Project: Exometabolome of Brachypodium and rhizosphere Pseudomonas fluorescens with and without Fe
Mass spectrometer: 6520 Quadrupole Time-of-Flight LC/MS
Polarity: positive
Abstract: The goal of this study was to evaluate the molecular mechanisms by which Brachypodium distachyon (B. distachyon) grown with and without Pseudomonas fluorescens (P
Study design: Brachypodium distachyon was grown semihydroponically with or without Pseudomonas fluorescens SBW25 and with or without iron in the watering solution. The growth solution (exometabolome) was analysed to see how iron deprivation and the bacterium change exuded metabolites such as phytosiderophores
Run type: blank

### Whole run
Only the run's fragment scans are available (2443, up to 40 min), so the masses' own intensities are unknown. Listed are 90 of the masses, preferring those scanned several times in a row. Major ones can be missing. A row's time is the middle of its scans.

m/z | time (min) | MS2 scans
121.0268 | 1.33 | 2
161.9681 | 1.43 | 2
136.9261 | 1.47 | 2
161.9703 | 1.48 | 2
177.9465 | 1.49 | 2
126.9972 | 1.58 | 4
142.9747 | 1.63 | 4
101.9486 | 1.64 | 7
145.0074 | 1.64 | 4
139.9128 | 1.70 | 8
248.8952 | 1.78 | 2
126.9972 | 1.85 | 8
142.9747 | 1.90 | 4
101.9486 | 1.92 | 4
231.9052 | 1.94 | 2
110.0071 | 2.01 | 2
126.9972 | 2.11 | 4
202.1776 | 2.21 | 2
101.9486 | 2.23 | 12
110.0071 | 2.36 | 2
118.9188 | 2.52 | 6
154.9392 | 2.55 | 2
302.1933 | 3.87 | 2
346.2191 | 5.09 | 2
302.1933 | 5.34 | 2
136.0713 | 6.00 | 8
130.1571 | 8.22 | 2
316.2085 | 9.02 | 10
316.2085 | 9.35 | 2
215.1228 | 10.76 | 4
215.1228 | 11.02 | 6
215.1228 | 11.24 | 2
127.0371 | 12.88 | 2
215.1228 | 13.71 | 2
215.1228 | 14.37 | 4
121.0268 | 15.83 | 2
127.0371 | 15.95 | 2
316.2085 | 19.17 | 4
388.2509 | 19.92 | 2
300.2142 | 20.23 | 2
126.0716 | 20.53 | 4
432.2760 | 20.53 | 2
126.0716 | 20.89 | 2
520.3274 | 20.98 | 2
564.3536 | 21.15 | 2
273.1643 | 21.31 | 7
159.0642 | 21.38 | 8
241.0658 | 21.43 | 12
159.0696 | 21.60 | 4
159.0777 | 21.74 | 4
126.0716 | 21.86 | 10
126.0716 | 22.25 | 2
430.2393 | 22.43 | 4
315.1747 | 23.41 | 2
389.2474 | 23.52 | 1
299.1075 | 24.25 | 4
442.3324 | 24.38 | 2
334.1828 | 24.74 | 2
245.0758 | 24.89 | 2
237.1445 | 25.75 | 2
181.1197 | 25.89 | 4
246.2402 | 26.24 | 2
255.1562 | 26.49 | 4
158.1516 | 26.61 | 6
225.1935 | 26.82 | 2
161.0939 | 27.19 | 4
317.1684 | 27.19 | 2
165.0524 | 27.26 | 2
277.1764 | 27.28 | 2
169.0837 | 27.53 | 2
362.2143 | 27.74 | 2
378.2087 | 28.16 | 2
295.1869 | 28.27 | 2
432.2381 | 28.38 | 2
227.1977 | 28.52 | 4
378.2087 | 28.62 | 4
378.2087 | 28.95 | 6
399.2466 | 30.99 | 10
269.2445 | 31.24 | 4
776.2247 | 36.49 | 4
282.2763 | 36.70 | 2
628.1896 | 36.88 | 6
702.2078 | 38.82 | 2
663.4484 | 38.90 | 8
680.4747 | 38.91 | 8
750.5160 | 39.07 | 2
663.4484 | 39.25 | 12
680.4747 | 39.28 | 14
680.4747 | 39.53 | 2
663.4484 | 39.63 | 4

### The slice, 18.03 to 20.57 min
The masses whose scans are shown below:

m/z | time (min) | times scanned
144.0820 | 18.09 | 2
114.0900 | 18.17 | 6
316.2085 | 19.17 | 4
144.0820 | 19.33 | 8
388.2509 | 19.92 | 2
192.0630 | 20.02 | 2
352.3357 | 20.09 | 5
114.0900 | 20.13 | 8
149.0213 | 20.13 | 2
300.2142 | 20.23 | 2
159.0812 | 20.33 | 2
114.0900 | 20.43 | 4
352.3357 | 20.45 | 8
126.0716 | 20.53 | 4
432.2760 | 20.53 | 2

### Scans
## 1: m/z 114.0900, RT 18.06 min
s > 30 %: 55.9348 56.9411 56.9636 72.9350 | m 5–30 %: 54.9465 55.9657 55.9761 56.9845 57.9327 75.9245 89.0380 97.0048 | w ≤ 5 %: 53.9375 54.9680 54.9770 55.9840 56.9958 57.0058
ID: Likely inorganic or metal-containing ion. Confidence 0.80.

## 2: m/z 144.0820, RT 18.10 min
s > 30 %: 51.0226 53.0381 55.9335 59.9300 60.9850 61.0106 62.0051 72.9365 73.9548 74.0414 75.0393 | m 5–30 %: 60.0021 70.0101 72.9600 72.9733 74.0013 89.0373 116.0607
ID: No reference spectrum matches. No confident formula. Fragments with one fitting formula: 53.0381 C4H5+, 51.0226 C4H3+.

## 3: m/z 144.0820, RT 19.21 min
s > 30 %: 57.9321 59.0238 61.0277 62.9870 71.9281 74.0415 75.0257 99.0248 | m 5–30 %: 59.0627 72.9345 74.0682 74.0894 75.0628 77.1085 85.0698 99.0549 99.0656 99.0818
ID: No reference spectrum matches. No confident formula. Losses from the precursor: C2H7N to 99.0248.

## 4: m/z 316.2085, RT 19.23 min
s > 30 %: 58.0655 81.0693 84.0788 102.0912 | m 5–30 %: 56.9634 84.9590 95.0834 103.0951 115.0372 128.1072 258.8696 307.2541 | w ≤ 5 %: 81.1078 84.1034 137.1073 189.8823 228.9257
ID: Best ion formula, uncertain: C16H30NO5+. Confidence 0.81.
Ranked candidates for C16H29NO5 [M+H]+:
COC(=O)CCC(=O)OCCN1C(C)(C)CC(O)CC1(C)C (11%)
none of these (89%)
Peak formulas, by exact mass:
115.0372 C5H7O3+
102.0912 C5H12NO+
81.0693 C6H9+
58.0655 C3H8N+

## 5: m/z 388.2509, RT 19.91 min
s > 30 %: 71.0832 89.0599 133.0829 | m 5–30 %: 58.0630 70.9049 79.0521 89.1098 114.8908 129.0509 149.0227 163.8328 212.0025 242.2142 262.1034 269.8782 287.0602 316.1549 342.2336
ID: [M+NH4]+ of C16H34O9, probably Octaethylene glycol, OCCOCCOCCOCCOCCOCCOCCOCCO. Much of the strong signal is not assigned to this ion.

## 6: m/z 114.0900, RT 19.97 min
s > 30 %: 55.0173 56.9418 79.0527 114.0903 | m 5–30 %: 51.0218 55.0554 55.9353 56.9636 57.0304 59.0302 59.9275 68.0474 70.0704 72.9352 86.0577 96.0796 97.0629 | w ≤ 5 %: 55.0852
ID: Best ion formula, uncertain: C6H12NO+.

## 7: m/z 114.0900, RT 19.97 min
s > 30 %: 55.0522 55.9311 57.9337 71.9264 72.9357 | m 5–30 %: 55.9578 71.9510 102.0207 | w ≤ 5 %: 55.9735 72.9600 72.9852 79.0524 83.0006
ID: Likely inorganic or metal-containing ion. Confidence 0.80.

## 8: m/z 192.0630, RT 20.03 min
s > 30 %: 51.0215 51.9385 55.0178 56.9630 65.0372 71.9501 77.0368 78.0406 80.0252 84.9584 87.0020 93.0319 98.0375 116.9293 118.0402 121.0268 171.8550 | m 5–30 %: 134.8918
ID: Best ion formula, uncertain: C10H10NO3+. This scan alone may not settle the call. Much of the strong signal is not assigned to this ion.

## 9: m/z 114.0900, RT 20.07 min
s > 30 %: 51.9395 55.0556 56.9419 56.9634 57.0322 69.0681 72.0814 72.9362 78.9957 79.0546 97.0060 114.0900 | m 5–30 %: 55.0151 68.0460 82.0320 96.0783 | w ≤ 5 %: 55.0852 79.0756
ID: Best ion formula, uncertain: C6H12NO+.

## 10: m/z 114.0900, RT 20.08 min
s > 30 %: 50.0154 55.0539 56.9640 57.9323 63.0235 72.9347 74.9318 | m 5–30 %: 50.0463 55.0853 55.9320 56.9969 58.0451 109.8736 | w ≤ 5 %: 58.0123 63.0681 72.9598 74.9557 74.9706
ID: The ion is C6H12NO+. This scan alone may not settle the call. Much of the strong signal is not assigned to this ion.

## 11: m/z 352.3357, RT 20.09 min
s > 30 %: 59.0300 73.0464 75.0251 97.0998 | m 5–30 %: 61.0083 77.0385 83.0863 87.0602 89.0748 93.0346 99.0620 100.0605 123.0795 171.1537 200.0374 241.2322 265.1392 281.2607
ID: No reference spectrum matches. No confident formula. Fragments with one fitting formula: 97.0998 C7H13+, 77.0385 C6H5+.

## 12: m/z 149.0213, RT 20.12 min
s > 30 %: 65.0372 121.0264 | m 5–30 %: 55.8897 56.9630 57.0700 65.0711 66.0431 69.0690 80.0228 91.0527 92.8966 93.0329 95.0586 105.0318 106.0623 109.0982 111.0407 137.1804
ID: Best ion formula, uncertain: C8H5O3+. Confidence 0.71.
Peak formulas, by exact mass:
121.0264 C7H5O2+ loss of CO
105.0318 C7H5O+ loss of CO2
93.0329 C6H5O+ loss of C2O2
65.0372 C5H5+ loss of C3O3

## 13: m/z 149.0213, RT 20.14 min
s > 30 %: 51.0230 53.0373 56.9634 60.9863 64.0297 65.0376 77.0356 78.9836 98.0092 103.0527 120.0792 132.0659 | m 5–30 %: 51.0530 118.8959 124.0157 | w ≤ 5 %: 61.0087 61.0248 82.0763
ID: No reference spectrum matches. Formula candidates: C8H5O3+, score 0.73. If right, neutral C8H4O3, [M+H]+. Under C8H5O3+: fragment formulas: 65.0376 C5H5+, 51.0230 C4H3+.

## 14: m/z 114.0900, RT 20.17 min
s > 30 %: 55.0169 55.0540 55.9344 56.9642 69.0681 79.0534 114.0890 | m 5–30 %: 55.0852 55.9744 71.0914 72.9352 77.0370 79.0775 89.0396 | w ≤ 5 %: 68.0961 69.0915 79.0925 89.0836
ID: The ion is C6H12NO+. This scan alone may not settle the call. Confidence 0.96.
Peak formulas, by exact mass:
79.0534 C6H7+ loss of H2O + NH3
55.0540 C4H7+ loss of C2H5NO
55.0169 C3H3O+ loss of C3H9N

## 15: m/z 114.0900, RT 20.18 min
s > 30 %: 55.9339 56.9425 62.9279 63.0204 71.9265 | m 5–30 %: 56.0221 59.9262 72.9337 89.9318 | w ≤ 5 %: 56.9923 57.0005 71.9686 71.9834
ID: Likely inorganic or metal-containing ion. Confidence 0.80.

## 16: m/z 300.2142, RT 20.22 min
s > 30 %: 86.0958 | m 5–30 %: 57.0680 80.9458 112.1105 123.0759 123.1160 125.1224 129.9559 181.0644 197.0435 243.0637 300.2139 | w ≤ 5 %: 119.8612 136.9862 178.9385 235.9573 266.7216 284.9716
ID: Best ion formula, uncertain: C16H30NO4+. This scan alone may not settle the call. Confidence 0.88.
Ranked candidates for C16H29NO4 [M+H]+:
CCN1C(C)(C)CC(OC(=O)CCC(=O)OC)CC1(C)C (15%)
none of these (85%)
Peak formulas, by exact mass:
300.2139 precursor
123.1160 C9H15+
112.1105 C7H14N+
86.0958 C5H12N+

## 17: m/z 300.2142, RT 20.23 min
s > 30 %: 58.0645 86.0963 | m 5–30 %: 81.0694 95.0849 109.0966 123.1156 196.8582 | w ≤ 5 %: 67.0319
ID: Ion C16H30NO4+, likely [M+H]+ of C16H29NO4; structure open. Confidence 0.76.
Ranked candidates for C16H29NO4 [M+H]+:
CCN1C(C)(C)CC(OC(=O)CCC(=O)OC)CC1(C)C (31%)
CCN1C(C)(C)CC(OC(=O)CCCC(=O)O)CC1(C)C (in silico) (10%)
none of these (59%)
Peak formulas, by exact mass:
123.1156 C9H15+
95.0849 C7H11+
86.0963 C5H12N+
81.0694 C6H9+
58.0645 C3H8N+

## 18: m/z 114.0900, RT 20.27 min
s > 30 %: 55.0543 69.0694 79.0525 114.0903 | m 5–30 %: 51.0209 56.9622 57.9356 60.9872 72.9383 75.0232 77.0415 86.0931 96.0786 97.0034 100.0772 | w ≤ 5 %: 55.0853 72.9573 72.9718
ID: The ion is C6H12NO+.

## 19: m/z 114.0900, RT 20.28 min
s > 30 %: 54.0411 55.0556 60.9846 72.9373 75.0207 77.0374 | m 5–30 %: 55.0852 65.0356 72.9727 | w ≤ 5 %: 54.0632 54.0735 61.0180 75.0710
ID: The ion is C6H12NO+. This scan alone may not settle the call. Much of the strong signal is not assigned to this ion.

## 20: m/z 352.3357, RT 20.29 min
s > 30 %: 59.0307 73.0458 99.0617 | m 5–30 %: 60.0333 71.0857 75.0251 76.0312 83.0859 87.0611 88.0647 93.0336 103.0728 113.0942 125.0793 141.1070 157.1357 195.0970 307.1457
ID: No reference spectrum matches. No confident formula. Fragments with one fitting formula: 93.0336 C6H5O+, 83.0859 C6H11+, 71.0857 C5H11+.

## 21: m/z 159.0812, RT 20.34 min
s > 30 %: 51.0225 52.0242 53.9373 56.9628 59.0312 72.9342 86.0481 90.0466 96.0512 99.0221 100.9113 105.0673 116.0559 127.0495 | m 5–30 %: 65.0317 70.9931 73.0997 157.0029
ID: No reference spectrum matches. No confident formula. Fragments with one fitting formula: 73.0997 C5H13+, 51.0225 C4H3+.

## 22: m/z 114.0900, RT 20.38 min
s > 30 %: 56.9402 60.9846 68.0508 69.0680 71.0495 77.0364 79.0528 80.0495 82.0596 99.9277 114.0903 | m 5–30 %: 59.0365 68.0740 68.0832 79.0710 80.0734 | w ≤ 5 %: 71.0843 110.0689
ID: Ion C6H12NO+, likely [M+H]+ of C6H11NO; structure open. Much of the strong signal is not assigned to this ion.

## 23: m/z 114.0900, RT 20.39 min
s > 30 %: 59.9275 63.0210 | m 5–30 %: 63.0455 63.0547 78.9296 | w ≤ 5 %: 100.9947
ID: Best ion formula, uncertain: C6H12NO+. This scan alone may not settle the call. Much of the strong signal is not assigned to this ion.

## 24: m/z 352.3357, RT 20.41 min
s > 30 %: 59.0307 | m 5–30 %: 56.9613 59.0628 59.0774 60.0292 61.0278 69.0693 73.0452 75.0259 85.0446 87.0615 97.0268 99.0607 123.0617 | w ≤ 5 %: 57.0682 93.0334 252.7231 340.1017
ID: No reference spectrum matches. No confident formula. Fragments with one fitting formula: 69.0693 C5H9+, 61.0278 C2H5O2+.

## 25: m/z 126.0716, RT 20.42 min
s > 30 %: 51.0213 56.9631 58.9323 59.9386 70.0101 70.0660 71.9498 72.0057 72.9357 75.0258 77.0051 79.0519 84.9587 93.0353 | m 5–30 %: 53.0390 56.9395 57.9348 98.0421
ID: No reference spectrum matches. No confident formula. Losses from the precursor: C4H8 to 70.0101.

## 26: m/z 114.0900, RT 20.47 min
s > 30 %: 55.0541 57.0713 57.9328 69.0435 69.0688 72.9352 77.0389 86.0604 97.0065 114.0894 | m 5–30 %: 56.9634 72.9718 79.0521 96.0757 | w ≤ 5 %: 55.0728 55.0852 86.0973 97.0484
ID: Best ion formula, uncertain: C6H12NO+.

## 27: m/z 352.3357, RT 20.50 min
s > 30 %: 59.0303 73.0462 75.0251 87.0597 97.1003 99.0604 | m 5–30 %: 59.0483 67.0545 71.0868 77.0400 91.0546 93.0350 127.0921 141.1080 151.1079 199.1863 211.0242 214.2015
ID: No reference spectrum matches. No confident formula. Fragments with one fitting formula: 97.1003 C7H13+, 67.0545 C5H7+, 59.0483 C3H7O+.

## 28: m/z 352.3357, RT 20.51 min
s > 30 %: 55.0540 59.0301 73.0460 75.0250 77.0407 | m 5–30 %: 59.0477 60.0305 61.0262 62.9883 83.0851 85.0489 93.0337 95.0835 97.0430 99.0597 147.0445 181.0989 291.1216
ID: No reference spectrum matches. No confident formula. Fragments with one fitting formula: 93.0337 C6H5O+, 83.0851 C6H11+, 59.0477 C3H7O+, 55.0540 C4H7+.

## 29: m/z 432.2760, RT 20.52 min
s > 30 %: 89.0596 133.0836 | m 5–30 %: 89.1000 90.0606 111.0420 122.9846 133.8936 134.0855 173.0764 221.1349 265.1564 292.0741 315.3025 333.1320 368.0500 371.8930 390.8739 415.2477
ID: Best ion formula, uncertain: C18H42NO10+. Much of the strong signal is not assigned to this ion.

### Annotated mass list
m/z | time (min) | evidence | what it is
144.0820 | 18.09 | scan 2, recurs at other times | unknown (perhaps background, or a peak's tail)
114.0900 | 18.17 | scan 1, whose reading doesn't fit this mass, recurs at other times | unknown (perhaps background, or a peak's tail)
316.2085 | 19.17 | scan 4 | tentatively C16H30NO5+
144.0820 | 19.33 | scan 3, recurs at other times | unknown (perhaps background, or a peak's tail)
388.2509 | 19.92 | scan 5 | likely Octaethylene glycol, C16H34O9 [M+NH4]+ (the spectrum may be mixed), usually a lab contaminant
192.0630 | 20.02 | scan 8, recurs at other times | tentatively C10H10NO3+ (the spectrum may be mixed) (perhaps background, or a peak's tail)
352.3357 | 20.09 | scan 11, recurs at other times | unknown (perhaps background, or a peak's tail)
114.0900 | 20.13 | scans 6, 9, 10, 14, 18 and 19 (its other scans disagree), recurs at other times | tentatively C6H12NO+ (perhaps background, or a peak's tail)
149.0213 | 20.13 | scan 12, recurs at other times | tentatively C8H5O3+ (perhaps background, or a peak's tail)
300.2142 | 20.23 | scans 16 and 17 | probably C16H29NO4 [M+H]+
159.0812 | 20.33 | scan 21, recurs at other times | unknown (perhaps background, or a peak's tail)
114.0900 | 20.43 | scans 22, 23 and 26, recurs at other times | probably C6H11NO [M+H]+ (the spectrum may be mixed) (perhaps background, or a peak's tail)
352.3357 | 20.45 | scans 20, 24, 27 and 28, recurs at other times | unknown (perhaps background, or a peak's tail)
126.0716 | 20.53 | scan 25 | unknown
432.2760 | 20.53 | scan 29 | tentatively C18H42NO10+ (the spectrum may be mixed)